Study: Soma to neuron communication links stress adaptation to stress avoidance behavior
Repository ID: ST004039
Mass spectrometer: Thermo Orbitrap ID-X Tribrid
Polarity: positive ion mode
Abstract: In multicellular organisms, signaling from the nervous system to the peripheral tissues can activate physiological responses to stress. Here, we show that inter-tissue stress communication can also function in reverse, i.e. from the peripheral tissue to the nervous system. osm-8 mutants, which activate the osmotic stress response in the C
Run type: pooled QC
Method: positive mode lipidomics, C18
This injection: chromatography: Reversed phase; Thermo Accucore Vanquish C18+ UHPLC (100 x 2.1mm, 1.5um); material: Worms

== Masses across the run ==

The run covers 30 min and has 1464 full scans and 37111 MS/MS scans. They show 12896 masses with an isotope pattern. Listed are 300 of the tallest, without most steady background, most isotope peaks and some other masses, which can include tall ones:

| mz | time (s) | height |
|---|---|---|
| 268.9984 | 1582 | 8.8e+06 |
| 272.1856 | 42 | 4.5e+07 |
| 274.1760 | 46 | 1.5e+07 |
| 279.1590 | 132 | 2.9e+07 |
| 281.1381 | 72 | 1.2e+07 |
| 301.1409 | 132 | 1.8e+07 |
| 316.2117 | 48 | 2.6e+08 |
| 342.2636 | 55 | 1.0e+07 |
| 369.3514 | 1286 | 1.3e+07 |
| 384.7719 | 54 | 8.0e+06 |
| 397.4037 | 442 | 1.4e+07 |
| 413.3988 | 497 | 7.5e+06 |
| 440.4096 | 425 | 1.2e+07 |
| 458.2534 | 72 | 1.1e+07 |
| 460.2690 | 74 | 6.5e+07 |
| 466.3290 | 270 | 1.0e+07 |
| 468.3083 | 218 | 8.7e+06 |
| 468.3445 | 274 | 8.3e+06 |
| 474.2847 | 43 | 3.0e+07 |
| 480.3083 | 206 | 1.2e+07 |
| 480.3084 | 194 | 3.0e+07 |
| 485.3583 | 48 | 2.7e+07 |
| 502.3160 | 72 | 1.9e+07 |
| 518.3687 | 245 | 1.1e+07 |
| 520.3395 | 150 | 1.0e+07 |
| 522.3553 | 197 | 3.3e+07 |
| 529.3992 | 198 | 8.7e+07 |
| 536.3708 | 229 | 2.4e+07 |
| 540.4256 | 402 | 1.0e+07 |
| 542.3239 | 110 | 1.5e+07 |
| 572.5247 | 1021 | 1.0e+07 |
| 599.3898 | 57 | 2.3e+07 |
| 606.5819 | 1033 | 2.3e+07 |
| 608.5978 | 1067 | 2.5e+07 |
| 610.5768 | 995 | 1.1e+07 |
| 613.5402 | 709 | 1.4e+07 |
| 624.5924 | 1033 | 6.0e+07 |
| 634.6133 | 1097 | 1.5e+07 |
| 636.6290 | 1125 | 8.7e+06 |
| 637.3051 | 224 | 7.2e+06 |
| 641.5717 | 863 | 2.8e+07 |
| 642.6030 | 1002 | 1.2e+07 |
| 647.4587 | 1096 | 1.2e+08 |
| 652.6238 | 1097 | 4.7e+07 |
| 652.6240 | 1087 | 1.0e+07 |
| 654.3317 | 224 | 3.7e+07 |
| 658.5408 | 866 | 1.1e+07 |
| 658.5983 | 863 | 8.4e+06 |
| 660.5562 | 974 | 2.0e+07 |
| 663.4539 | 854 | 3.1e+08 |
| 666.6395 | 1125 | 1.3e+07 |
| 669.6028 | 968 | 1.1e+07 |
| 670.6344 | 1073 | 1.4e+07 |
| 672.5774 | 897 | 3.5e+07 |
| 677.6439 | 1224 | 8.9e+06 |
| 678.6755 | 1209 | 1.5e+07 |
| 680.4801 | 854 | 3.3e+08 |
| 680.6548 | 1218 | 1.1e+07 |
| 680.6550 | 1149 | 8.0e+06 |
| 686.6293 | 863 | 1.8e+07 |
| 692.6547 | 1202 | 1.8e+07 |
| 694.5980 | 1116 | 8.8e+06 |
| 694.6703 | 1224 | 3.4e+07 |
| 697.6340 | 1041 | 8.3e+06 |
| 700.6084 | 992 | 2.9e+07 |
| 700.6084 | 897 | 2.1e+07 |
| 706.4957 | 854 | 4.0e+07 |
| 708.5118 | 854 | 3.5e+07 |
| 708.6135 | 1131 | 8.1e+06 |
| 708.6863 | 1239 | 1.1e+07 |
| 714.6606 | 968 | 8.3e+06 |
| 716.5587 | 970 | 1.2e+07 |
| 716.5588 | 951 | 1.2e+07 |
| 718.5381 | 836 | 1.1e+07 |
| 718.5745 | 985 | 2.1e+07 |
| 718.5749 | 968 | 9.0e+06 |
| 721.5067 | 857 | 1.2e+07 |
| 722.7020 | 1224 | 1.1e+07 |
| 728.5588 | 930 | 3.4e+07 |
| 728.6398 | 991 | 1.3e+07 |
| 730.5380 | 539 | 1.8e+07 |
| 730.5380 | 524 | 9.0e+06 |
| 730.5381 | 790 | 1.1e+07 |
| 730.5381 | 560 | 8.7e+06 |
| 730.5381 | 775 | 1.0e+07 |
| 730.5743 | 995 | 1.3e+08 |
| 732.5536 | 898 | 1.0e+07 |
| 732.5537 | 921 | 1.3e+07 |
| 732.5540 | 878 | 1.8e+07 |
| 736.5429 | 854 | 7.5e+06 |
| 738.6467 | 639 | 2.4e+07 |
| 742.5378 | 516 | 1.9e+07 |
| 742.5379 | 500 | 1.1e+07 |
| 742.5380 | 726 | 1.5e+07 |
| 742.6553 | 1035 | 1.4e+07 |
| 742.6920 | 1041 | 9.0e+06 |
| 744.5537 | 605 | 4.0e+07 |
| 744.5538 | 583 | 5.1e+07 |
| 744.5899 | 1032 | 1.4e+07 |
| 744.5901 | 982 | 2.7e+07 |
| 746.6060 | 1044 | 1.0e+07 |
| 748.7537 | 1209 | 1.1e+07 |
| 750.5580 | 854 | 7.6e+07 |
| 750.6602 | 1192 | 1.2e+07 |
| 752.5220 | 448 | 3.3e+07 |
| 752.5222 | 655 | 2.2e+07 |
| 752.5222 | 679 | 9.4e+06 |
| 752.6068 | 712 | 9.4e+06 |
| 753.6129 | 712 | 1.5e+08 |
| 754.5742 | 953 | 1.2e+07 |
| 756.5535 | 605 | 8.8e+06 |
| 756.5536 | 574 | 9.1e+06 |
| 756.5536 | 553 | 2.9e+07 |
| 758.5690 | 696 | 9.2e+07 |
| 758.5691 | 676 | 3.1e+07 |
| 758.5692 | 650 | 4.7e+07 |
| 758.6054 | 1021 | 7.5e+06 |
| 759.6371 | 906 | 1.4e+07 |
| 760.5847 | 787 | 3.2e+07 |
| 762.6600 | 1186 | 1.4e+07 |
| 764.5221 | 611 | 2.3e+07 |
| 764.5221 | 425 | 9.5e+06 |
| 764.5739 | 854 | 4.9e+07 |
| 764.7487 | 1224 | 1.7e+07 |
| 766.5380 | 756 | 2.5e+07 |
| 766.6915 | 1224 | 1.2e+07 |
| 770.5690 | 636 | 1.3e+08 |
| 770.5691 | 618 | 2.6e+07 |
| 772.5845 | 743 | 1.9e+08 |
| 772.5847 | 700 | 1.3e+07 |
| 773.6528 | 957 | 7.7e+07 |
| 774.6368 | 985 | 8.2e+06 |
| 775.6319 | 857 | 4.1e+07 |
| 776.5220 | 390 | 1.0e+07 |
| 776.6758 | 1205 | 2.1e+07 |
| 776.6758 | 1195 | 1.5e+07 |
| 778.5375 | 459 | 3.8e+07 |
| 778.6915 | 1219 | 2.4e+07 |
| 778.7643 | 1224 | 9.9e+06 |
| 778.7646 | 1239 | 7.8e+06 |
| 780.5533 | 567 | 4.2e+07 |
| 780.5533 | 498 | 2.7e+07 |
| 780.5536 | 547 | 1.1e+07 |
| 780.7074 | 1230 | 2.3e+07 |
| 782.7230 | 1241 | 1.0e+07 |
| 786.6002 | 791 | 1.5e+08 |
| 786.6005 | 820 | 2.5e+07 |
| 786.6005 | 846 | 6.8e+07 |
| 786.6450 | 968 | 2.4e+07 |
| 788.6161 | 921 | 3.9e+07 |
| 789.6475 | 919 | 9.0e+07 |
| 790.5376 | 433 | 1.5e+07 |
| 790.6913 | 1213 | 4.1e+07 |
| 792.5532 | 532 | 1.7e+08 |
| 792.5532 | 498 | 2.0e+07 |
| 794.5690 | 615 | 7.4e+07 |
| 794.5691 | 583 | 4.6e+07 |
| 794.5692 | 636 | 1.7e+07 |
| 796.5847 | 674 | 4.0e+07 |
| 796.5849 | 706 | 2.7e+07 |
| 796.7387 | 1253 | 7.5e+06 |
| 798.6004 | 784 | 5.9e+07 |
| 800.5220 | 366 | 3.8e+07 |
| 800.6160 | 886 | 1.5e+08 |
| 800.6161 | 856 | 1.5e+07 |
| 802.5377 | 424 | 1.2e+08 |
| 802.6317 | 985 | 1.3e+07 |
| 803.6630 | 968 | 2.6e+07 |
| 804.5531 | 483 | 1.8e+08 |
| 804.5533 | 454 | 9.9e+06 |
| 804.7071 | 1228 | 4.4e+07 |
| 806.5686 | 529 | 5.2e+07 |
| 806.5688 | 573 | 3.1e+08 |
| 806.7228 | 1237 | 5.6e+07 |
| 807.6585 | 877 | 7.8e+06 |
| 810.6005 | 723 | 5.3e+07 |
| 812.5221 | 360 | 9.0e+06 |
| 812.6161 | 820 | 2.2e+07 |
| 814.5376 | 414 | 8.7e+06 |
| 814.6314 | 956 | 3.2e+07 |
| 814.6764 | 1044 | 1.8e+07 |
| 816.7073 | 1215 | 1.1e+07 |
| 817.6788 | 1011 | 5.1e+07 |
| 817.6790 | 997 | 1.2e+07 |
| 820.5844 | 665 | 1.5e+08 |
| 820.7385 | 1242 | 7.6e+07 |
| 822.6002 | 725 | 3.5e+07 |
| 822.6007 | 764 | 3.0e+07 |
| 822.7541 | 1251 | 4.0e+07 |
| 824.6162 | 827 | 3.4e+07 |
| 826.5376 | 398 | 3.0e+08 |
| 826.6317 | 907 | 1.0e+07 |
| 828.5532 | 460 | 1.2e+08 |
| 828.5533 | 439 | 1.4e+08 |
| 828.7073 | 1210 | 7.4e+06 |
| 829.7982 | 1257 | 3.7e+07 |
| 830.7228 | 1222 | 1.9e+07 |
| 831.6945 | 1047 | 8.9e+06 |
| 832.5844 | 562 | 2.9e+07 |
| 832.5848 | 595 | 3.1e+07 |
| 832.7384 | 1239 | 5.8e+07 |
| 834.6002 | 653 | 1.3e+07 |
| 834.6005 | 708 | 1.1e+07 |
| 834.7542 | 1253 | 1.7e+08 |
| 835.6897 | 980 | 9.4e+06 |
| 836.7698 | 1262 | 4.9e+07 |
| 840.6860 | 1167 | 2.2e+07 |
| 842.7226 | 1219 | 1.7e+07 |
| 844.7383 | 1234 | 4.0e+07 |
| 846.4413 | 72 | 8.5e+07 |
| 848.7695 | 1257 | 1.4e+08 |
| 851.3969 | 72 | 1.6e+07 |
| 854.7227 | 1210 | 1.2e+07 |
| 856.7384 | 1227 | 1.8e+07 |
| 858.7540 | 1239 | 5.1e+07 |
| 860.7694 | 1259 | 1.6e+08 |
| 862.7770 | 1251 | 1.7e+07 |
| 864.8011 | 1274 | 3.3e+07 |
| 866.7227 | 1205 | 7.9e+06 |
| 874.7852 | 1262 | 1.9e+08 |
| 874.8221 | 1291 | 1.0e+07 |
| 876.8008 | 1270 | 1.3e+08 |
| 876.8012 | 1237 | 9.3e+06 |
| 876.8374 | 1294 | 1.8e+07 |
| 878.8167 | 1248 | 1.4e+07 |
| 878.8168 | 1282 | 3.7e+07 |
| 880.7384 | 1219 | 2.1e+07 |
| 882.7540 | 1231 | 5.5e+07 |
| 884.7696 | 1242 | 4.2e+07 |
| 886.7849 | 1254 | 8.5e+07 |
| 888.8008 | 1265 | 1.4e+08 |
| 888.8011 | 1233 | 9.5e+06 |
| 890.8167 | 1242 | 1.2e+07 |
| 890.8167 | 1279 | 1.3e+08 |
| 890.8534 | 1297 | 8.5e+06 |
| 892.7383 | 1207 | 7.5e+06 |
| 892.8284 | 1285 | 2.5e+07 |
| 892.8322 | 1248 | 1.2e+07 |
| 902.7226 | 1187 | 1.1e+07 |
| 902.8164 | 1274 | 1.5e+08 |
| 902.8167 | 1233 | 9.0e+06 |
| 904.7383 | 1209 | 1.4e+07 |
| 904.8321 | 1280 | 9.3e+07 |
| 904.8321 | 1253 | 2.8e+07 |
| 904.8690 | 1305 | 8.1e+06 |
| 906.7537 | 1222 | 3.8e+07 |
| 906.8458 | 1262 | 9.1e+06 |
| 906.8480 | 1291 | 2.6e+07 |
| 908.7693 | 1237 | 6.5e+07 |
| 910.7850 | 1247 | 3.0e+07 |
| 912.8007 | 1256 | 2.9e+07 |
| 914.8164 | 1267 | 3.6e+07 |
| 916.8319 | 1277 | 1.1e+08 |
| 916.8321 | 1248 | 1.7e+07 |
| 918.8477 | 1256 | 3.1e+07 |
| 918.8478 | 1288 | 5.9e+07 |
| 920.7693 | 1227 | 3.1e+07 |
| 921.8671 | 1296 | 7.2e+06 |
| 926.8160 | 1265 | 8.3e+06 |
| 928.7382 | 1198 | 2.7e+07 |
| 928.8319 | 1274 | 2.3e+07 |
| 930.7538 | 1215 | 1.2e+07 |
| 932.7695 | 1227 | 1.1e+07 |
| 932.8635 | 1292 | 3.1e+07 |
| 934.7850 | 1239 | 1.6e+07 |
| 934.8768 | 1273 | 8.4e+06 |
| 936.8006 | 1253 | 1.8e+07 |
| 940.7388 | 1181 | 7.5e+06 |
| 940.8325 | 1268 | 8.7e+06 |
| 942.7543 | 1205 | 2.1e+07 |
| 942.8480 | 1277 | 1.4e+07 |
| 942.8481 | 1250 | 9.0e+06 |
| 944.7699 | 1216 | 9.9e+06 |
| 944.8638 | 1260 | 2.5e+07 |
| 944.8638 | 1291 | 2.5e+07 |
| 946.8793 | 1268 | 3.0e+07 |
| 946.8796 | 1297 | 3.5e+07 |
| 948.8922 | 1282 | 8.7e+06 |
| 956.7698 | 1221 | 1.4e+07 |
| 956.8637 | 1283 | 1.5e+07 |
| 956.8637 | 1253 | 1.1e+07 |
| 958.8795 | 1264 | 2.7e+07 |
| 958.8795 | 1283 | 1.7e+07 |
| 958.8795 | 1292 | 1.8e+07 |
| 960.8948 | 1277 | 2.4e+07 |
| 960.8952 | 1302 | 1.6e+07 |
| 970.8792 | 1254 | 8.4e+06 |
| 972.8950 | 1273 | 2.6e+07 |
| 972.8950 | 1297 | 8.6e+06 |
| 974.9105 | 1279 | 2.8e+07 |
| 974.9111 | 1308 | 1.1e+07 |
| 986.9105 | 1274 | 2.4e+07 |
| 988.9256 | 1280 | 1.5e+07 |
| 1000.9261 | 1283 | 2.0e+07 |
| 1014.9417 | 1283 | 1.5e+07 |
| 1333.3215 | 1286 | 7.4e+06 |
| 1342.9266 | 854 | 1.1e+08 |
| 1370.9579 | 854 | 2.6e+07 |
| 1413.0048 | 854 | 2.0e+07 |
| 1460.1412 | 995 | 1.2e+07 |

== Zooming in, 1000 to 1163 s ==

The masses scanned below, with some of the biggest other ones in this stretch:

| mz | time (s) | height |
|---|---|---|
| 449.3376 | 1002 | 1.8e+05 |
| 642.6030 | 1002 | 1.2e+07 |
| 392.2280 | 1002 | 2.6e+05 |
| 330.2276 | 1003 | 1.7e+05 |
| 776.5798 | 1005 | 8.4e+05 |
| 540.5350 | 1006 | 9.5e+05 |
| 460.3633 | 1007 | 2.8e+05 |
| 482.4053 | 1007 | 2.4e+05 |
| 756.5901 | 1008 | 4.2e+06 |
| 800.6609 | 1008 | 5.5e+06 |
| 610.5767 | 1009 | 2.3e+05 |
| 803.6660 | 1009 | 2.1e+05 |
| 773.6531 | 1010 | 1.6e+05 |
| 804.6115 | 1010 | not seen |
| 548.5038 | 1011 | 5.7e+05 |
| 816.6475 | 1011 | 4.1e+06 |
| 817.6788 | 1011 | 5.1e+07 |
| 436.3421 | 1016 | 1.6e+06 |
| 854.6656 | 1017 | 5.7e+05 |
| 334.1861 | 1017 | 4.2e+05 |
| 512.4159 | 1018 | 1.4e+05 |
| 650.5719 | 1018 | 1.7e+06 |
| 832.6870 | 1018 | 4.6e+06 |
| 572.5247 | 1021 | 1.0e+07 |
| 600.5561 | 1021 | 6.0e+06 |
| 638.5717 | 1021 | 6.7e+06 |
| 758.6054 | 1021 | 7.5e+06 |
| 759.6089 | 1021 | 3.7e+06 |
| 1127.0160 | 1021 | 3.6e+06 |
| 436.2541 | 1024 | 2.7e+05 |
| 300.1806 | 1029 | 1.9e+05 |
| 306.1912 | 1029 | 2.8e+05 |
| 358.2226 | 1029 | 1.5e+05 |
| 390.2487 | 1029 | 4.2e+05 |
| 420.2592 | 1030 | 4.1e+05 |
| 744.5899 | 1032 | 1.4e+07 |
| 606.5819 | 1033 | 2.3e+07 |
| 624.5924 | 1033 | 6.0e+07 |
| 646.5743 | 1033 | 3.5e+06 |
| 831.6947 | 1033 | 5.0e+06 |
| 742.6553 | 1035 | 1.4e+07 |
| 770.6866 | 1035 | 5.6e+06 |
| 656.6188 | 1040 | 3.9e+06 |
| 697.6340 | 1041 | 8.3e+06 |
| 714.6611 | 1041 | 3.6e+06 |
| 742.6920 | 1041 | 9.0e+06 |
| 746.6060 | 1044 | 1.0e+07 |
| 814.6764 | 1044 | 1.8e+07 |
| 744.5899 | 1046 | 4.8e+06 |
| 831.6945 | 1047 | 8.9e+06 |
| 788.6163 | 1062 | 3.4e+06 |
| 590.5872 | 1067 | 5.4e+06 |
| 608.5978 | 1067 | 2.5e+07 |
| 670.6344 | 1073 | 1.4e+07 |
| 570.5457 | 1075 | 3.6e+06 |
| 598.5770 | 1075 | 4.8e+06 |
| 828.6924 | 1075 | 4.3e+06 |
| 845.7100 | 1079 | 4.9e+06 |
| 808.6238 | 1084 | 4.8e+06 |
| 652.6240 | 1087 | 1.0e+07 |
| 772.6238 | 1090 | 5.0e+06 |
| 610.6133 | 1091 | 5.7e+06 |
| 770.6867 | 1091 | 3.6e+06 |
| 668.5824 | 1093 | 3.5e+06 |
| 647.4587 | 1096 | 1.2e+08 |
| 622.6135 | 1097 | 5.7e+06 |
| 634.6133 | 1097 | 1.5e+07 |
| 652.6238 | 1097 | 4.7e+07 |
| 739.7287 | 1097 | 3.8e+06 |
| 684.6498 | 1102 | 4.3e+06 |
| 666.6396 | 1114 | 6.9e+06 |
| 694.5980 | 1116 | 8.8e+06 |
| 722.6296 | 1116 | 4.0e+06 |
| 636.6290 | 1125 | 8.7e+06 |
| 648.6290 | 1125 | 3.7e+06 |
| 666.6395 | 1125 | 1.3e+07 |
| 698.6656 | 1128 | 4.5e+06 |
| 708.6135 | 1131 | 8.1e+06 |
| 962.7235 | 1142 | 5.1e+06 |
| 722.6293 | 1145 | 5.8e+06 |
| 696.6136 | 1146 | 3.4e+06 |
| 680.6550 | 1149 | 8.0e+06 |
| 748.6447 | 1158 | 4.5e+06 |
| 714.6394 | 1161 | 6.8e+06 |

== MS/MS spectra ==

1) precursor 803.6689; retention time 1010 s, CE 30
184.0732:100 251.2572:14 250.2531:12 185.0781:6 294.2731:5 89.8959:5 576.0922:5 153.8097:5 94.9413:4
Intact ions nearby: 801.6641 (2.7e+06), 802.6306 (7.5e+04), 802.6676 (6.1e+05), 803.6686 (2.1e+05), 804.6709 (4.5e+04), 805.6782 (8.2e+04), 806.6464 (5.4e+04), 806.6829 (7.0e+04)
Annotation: A weak lead: PC O-38:1, C46H92NO7P, [M+H]+. The selected precursor is its M+1 isotope peak.

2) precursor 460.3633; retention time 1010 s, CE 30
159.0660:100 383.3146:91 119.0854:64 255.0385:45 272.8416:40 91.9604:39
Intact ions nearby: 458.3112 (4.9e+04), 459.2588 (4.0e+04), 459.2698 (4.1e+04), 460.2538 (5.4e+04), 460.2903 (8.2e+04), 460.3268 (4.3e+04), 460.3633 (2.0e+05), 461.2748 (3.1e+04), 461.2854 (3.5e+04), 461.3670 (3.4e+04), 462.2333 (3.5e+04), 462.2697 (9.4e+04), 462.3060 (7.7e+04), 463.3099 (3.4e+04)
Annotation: The ion is C25H50NO6+. This scan alone may not settle the call.

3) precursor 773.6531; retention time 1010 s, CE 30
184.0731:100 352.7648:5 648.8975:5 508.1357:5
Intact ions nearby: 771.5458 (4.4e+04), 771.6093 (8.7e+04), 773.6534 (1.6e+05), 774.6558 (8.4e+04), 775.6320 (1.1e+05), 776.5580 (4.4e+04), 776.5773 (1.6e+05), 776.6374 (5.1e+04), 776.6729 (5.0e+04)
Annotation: Ion C44H90N2O6P+, likely [M+H]+ of C44H89N2O6P; structure open. Class: Sphingolipids.
Peak formulas, by exact mass: m/z 184.0731 C5H15NO4P+

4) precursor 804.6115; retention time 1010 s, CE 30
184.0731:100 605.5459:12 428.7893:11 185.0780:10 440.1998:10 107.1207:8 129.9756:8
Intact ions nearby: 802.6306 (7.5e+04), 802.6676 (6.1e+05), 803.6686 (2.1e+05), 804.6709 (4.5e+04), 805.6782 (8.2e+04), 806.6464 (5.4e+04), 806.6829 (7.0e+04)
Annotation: Tentative composition C44H87NO9P+. This scan alone may not settle the call.
Peak formulas, by exact mass: m/z 184.0731 C5H15NO4P+

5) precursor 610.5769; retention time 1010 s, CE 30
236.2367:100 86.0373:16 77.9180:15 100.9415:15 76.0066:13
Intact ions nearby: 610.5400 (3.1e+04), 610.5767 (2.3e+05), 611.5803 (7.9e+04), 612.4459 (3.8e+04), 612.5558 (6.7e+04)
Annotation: Likely the lipid Cer 38:1;O3 (C38H75NO4, [M+H]+).
Peak formulas, by exact mass: m/z 236.2367 C16H30N+

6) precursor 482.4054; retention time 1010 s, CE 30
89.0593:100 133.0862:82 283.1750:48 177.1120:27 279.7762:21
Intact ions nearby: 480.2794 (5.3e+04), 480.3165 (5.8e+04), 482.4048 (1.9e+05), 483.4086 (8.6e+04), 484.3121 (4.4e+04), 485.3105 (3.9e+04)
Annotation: Tentatively CCCCCCCCCCCCCOCCOCCOCCOCCOCCOCCO or a related isomer (C25H52O7, [M+NH4]+). Class: Organooxygen compounds.
Peak formulas, by exact mass: m/z 283.1750 C12H27O7+
Chance of each structure for C25H52O7 [M+NH4]+: 45% CCCCCCCCCCCCCOCCOCCOCCOCCOCCOCCO; 55% not listed

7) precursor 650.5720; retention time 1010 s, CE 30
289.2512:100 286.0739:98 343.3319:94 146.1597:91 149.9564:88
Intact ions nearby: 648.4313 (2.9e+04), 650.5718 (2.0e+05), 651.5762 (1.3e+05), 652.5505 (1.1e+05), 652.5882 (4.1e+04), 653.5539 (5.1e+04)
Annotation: Tentative composition C40H76NO5+. This scan alone may not settle the call. Much of the strong signal is not assigned to this ion.

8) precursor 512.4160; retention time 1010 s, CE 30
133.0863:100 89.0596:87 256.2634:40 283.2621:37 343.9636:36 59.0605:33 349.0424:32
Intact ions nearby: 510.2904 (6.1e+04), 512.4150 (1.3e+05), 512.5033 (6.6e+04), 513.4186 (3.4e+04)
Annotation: Tentative composition C26H58NO8+. Class: Organooxygen compounds.
Peak formulas, by exact mass: m/z 89.0596 C4H9O2+; m/z 133.0863 C6H13O3+; m/z 256.2634 C16H34NO+

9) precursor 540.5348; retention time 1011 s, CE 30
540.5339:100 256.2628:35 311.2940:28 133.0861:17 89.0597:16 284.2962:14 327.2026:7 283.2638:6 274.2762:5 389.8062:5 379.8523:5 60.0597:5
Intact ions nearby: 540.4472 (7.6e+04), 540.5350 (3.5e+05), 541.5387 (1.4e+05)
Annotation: Tentative composition C34H70NO3+.
Peak formulas, by exact mass: m/z 256.2628 C16H34NO+; m/z 311.2940 C20H39O2+; m/z 540.5339 C34H70NO3+ precursor

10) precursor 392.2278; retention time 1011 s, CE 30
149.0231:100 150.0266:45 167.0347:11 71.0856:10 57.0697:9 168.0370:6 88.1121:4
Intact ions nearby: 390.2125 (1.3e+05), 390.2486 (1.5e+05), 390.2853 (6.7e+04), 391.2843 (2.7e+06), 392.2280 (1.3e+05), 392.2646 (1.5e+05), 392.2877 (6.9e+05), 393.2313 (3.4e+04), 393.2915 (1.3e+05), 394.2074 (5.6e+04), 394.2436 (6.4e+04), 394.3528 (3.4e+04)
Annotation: Tentative composition C18H34NO8+. The call may need more than this one scan. The spectrum may be mixed.
Peak formulas, by exact mass: m/z 57.0697 C4H9+; m/z 71.0856 C5H11+; m/z 149.0231 C8H5O3+

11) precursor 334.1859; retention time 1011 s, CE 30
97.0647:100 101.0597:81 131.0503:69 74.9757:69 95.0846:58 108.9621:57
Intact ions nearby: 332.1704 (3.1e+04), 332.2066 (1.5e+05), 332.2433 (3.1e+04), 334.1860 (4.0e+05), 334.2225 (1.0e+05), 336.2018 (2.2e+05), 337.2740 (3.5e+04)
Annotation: The ion is C15H28NO7+. This scan alone may not settle the call.
Peak formulas, by exact mass: m/z 95.0846 C7H11+; m/z 97.0647 C6H9O+; m/z 101.0597 C5H9O2+

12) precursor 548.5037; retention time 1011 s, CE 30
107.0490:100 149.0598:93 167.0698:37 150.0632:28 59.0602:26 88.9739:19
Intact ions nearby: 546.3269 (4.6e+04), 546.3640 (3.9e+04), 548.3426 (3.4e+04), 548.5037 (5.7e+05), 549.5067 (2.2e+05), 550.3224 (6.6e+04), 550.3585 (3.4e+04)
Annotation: [M+NH4]+ of C35H62O3; probably Irganox 1076, CCCCCCCCCCCCCCCCCCOC(=O)CCc1cc(C(C)(C)C)c(O)c(C(C)(C)C)c1 or a near isomer. Class: Fatty Acyls.
Peak formulas, by exact mass: m/z 107.0490 C7H7O+; m/z 149.0598 C9H9O2+; m/z 167.0698 C9H11O3+
Chance of each structure for C35H62O3 [M+NH4]+: 30% Irganox 1076, CCCCCCCCCCCCCCCCCCOC(=O)CCc1cc(C(C)(C)C)c(O)c(C(C)(C)C)c1; 23% hexacosyl 3-(4-hydroxyphenyl)propanoate, CCCCCCCCCCCCCCCCCCCCCCCCCCOC(=O)CCc1ccc(O)cc1; 47% not listed

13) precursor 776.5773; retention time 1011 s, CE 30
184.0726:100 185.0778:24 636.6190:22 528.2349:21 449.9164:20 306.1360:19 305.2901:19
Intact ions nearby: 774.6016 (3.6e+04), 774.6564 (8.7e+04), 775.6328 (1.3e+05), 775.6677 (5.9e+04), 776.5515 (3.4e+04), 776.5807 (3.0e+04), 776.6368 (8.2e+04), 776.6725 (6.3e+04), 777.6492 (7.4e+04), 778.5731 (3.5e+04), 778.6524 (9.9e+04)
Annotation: Likely the lipid PS O-36:1 (C42H82NO9P, [M+H]+). This scan alone may not settle the call. The spectrum may be mixed.
Peak formulas, by exact mass: m/z 184.0726 C5H15NO4P+

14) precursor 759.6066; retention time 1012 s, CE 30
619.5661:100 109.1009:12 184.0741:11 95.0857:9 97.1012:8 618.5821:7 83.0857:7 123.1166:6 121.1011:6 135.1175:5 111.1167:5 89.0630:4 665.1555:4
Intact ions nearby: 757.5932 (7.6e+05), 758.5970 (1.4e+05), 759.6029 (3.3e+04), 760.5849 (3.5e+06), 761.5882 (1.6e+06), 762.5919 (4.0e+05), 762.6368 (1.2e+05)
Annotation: Low-mass fragments fit 123.1166 C9H15+, 121.1011 C9H13+, 109.1009 C8H13+, 97.1012 C7H13+, 95.0857 C7H11+, 83.0857 C6H11+.

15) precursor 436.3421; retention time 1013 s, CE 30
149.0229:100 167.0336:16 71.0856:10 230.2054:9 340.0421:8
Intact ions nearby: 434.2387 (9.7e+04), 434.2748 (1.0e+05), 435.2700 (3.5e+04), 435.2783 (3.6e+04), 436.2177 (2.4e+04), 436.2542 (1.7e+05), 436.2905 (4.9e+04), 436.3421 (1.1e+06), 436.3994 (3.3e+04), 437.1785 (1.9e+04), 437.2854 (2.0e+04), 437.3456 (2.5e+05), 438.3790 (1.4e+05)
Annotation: Ion C26H46NO4+, likely [M+NH4]+ of C26H42O4; structure open. Class: Benzene and substituted derivatives.
Peak formulas, by exact mass: m/z 71.0856 C5H11+; m/z 149.0229 C8H5O3+; m/z 167.0336 C8H7O4+
Chance of each structure for C26H42O4 [M+NH4]+: 11% Dinonyl phthalate, CCCCCCCCCOC(=O)c1ccccc1C(=O)OCCCCCCCCC; 5% Octyl decyl phthalate, CCCCCCCCCCOC(=O)c1ccccc1C(=O)OCCCCCCCC; 4% 1-O-heptyl 2-O-undecyl benzene-1,2-dicarboxylate, CCCCCCCCCCCOC(=O)c1ccccc1C(=O)OCCCCCCC; 3% bis(2-ethylheptyl) benzene-1,2-dicarboxylate, CCCCCC(CC)COC(=O)c1ccccc1C(=O)OCC(CC)CCCCC; 77% not listed

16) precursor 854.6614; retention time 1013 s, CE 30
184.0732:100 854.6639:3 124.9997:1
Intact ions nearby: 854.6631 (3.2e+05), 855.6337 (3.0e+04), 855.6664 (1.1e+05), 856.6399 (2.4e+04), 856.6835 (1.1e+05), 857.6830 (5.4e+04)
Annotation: Ion C49H93NO8P+, likely [M+H]+ of C49H92NO8P; structure open.
Peak formulas, by exact mass: m/z 184.0732 C5H15NO4P+; m/z 854.6639 C49H93NO8P+ precursor

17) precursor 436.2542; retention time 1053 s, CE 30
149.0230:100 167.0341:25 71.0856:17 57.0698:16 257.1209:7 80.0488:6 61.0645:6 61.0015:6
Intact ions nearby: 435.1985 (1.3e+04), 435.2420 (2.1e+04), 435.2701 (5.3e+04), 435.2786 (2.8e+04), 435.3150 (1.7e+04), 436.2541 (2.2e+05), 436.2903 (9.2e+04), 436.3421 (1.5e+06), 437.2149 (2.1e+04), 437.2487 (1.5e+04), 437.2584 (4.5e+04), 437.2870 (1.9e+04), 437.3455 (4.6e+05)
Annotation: Low-mass fragments fit 71.0856 C5H11+, 61.0645 C3H9O+, 57.0698 C4H9+. The spectrum may be mixed.

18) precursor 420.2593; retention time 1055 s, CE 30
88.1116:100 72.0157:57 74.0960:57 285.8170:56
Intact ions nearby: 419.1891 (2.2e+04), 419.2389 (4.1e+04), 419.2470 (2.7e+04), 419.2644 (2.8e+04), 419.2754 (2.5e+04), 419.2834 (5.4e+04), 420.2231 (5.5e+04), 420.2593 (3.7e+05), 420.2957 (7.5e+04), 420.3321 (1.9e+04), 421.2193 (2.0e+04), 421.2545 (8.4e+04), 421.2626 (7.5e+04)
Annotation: Tentative composition C20H38NO8+. This scan alone may not settle the call.
Peak formulas, by exact mass: m/z 74.0960 C4H12N+; m/z 88.1116 C5H14N+

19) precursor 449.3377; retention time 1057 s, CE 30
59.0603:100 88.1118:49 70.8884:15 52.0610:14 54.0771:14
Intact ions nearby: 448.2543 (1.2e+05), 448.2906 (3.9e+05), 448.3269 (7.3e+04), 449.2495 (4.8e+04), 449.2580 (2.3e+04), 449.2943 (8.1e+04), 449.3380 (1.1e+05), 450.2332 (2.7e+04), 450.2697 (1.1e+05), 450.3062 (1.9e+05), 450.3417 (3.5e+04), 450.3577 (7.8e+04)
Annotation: Formula candidates: C26H45N2O4+, score 0.59. The first would be C26H44N2O4 as [M+H]+. Under C26H45N2O4+: assigned product ions: 88.1118 C5H14N+, 59.0603 C2H7N2+. The spectrum may be mixed.

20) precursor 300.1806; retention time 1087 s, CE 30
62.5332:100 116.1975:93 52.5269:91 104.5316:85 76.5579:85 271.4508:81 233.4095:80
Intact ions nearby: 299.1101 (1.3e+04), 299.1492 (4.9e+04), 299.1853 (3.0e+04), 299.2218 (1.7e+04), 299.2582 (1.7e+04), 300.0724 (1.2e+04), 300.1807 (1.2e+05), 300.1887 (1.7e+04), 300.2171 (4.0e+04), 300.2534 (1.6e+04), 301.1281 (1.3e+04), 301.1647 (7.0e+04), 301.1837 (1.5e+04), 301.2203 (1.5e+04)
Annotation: The ion is C15H26NO5+. This scan alone may not settle the call. Much of the strong signal is not assigned to this ion.

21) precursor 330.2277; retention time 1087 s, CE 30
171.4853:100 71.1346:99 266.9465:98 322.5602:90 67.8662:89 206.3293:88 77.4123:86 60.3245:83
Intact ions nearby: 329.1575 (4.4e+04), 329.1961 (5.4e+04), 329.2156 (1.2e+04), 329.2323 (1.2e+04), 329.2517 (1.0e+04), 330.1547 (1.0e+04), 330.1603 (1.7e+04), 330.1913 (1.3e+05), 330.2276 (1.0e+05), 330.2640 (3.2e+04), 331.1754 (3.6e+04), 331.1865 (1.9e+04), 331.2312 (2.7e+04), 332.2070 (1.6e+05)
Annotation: Tentative composition C17H32NO5+. This scan alone may not settle the call. Much of the strong signal is not assigned to this ion. The spectrum may be mixed.

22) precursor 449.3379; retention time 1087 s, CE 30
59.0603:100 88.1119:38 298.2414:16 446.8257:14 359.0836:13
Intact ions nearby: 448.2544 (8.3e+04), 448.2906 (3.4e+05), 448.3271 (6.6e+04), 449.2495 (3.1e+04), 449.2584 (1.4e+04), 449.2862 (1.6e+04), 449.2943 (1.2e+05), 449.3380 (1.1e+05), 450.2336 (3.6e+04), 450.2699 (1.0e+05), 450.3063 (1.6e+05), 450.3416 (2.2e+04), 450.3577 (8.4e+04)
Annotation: Low-mass fragments fit 88.1119 C5H14N+, 59.0603 C2H7N2+. Formula candidates: C26H45N2O4+, score 0.11. The spectrum may be mixed.

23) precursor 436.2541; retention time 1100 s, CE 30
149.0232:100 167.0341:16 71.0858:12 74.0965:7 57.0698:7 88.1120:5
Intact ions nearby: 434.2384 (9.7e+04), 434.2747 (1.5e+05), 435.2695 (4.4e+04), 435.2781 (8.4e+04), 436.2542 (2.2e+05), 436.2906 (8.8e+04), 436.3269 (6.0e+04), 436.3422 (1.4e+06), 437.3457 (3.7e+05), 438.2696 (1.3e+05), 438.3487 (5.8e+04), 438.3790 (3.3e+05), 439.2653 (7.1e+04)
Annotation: Low-mass fragments fit 88.1120 C5H14N+, 74.0965 C4H12N+, 71.0858 C5H11+, 57.0698 C4H9+. The spectrum may be mixed.

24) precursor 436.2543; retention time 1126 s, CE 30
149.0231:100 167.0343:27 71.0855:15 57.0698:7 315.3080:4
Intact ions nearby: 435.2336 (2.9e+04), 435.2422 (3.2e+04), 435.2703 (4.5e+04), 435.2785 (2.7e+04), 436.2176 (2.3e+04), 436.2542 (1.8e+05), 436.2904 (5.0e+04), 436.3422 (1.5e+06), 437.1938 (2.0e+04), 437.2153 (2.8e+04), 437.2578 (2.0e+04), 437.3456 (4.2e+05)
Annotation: Low-mass fragments fit 71.0855 C5H11+, 57.0698 C4H9+. The spectrum may be mixed.

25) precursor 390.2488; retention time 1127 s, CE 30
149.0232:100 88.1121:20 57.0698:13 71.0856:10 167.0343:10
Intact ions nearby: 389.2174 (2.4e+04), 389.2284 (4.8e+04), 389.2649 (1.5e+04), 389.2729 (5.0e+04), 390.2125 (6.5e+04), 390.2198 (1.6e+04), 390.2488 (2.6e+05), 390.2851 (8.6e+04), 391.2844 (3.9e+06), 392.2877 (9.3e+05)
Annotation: Tentative composition C19H36NO7+. Another ion of the same compound would help confirm this.
Peak formulas, by exact mass: m/z 57.0698 C4H9+; m/z 71.0856 C5H11+; m/z 88.1121 C5H14N+; m/z 149.0232 C8H5O3+; m/z 167.0343 C8H7O4+

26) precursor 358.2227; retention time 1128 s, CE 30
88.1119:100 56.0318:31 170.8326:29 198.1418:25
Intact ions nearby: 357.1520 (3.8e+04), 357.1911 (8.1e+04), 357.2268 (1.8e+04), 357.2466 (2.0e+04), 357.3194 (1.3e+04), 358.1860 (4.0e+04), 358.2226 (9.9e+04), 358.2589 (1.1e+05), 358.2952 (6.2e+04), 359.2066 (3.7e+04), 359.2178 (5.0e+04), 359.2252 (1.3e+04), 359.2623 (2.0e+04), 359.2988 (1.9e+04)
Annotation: Tentative composition C18H32NO6+. This scan alone may not settle the call. The spectrum may be mixed.
Peak formulas, by exact mass: m/z 88.1119 C5H14N+

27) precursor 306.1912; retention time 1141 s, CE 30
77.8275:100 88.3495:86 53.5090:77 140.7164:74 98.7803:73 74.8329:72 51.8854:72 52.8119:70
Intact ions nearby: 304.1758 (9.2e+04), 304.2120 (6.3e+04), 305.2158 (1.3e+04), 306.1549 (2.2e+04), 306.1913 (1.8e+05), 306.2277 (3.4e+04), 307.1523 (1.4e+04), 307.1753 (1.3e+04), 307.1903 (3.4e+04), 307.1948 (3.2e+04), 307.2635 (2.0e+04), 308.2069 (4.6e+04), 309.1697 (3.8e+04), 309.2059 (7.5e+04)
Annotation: Tentative composition C14H28NO6+. This scan alone may not settle the call. Much of the strong signal is not assigned to this ion.

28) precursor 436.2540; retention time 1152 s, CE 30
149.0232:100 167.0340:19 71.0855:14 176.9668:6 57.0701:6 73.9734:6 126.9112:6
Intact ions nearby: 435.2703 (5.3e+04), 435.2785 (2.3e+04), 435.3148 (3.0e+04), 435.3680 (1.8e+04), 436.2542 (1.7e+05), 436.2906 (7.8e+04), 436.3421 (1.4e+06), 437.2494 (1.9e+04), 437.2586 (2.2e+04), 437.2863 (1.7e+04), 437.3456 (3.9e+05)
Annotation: Low-mass fragments fit 71.0855 C5H11+, 57.0701 C4H9+. The spectrum may be mixed.

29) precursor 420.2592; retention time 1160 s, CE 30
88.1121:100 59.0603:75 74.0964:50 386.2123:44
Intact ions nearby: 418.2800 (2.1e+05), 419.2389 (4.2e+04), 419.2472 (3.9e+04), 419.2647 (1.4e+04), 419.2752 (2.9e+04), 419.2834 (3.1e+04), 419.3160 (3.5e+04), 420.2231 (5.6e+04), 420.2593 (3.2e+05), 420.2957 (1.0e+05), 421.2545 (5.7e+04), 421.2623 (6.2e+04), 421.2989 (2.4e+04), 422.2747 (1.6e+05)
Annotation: Tentative composition C20H38NO8+. This scan alone may not settle the call.
Peak formulas, by exact mass: m/z 74.0964 C4H12N+; m/z 88.1121 C5H14N+

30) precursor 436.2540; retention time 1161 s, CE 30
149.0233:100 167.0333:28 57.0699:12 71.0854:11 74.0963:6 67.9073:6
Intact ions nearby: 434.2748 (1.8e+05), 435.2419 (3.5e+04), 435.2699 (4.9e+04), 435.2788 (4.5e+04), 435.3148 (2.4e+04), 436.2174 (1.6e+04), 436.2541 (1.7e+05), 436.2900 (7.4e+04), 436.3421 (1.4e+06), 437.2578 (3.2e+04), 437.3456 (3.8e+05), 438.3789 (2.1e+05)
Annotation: Low-mass fragments fit 74.0963 C4H12N+, 71.0854 C5H11+, 57.0699 C4H9+. The spectrum may be mixed.

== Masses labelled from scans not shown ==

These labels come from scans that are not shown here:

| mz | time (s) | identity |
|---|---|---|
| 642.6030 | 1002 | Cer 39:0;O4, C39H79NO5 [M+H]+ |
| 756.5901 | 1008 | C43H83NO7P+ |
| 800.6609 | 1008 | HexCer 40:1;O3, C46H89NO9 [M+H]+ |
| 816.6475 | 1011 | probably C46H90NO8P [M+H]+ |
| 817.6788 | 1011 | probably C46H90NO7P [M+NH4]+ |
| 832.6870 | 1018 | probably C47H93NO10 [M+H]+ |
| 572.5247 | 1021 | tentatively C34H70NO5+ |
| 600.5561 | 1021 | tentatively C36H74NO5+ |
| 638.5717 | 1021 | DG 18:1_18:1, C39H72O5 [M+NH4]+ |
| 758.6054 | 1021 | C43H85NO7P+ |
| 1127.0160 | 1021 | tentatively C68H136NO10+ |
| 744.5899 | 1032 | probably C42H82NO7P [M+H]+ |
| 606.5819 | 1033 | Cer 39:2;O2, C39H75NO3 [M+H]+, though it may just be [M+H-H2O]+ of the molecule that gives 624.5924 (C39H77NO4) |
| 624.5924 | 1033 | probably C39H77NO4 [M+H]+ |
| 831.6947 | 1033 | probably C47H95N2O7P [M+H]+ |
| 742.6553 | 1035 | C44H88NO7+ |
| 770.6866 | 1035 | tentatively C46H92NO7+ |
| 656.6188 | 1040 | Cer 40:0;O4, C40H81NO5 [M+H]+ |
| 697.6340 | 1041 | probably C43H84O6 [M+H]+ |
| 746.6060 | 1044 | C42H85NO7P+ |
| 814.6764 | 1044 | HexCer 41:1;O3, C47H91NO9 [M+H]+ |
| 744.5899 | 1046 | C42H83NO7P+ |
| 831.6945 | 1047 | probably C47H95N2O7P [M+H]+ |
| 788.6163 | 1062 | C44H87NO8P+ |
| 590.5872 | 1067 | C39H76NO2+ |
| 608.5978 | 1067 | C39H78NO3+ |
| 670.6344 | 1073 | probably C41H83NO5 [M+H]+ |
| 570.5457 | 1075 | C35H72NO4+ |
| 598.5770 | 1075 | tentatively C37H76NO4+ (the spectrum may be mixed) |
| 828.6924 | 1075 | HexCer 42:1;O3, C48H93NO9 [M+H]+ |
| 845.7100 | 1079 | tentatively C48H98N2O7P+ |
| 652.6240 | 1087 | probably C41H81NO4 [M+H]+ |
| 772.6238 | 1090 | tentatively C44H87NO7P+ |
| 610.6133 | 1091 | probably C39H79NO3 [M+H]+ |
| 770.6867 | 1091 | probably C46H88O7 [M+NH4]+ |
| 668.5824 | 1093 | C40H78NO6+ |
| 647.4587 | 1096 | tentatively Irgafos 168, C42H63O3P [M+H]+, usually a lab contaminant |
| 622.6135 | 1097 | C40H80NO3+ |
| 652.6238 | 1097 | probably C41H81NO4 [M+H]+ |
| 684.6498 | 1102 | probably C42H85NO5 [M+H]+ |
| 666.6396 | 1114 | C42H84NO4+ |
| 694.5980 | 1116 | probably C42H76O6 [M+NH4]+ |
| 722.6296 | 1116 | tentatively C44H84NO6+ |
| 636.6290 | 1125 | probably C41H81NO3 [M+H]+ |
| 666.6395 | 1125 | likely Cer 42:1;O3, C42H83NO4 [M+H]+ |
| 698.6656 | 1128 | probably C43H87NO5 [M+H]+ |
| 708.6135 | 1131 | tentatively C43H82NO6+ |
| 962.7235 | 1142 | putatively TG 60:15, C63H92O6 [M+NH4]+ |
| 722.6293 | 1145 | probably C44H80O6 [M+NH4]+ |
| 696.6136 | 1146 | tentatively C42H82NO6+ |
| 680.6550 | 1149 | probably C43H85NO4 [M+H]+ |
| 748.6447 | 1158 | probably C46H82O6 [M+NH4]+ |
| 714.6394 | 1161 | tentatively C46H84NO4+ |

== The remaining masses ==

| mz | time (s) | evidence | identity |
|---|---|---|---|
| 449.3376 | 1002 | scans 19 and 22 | unknown |
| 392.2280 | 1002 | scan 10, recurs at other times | tentatively C18H34NO8+ (the spectrum may be mixed) (perhaps background, or a peak's tail) |
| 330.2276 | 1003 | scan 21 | tentatively C17H32NO5+ (the spectrum may be mixed) |
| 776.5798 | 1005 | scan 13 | likely PS O-36:1, C42H82NO9P [M+H]+ (the spectrum may be mixed) |
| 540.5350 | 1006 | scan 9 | tentatively C34H70NO3+ |
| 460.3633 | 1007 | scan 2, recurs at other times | probably C25H50NO6+ (perhaps background, or a peak's tail) |
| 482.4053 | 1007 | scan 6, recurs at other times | tentatively CCCCCCCCCCCCCOCCOCCOCCOCCOCCOCCO or an isomer, C25H52O7 [M+NH4]+, usually a lab contaminant (perhaps background, or a peak's tail) |
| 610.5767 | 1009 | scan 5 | likely Cer 38:1;O3, C38H75NO4 [M+H]+ |
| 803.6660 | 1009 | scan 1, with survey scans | probably an isotope peak of 800.6609 |
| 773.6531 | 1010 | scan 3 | probably C44H89N2O6P [M+H]+ |
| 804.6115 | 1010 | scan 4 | tentatively C44H87NO9P+ (not in the survey scan, so doubtful) |
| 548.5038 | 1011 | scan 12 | likely Irganox 1076 or an isomer, C35H62O3 [M+NH4]+, usually a lab contaminant |
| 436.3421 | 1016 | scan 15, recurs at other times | probably C26H42O4 [M+NH4]+ (perhaps background, or a peak's tail) |
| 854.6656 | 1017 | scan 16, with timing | probably C49H92NO8P [M+H]+, though it may just be [M+Na]+ of the molecule that gives 832.6870 (C47H93NO10) |
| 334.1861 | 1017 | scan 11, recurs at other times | probably C15H28NO7+ (perhaps background, or a peak's tail) |
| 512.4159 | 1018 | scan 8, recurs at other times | tentatively C26H58NO8+ (perhaps background, or a peak's tail) |
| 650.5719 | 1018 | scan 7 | tentatively C40H76NO5+ (the spectrum may be mixed) |
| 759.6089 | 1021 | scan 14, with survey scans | probably an isotope peak of 758.6054 |
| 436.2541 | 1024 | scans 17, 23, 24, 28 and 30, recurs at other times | unknown (perhaps background, or a peak's tail) |
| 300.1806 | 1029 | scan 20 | probably C15H26NO5+ (the spectrum may be mixed) |
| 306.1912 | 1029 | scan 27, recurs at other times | tentatively C14H28NO6+ (the spectrum may be mixed) (perhaps background, or a peak's tail) |
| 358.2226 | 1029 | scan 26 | tentatively C18H32NO6+ (the spectrum may be mixed) |
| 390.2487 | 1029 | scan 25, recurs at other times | tentatively C19H36NO7+ (perhaps background, or a peak's tail) |
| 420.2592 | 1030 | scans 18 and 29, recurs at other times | tentatively C20H38NO8+ (perhaps background, or a peak's tail) |
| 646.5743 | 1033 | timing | probably [M+Na]+ of the molecule that gives 624.5924 (C39H77NO4) |
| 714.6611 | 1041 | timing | probably [M+NH4]+ of the molecule that gives 697.6340 (C43H84O6) |
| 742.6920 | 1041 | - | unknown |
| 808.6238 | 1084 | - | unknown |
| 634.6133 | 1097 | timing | probably [M+H-H2O]+ of the molecule that gives 652.6238 (C41H81NO4) |
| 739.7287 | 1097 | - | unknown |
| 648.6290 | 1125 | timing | probably [M+H-H2O]+ of the molecule that gives 666.6395 (likely Cer 42:1;O3) |

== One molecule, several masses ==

- At 1033 s, 2 masses probably come from one molecule, C39H77NO4: 624.5924 [M+H]+ and 646.5743 [M+Na]+.
- At 1041 s, 2 masses probably come from one molecule, C43H84O6: 697.6340 [M+H]+ and 714.6611 [M+NH4]+.
- At 1097 s, 2 masses probably come from one molecule, C41H81NO4: 652.6238 [M+H]+ and 634.6133 [M+H-H2O]+.
- At 1125 s, 2 masses probably come from one molecule, likely Cer 42:1;O3 (C42H83NO4): 666.6395 [M+H]+ and 648.6290 [M+H-H2O]+.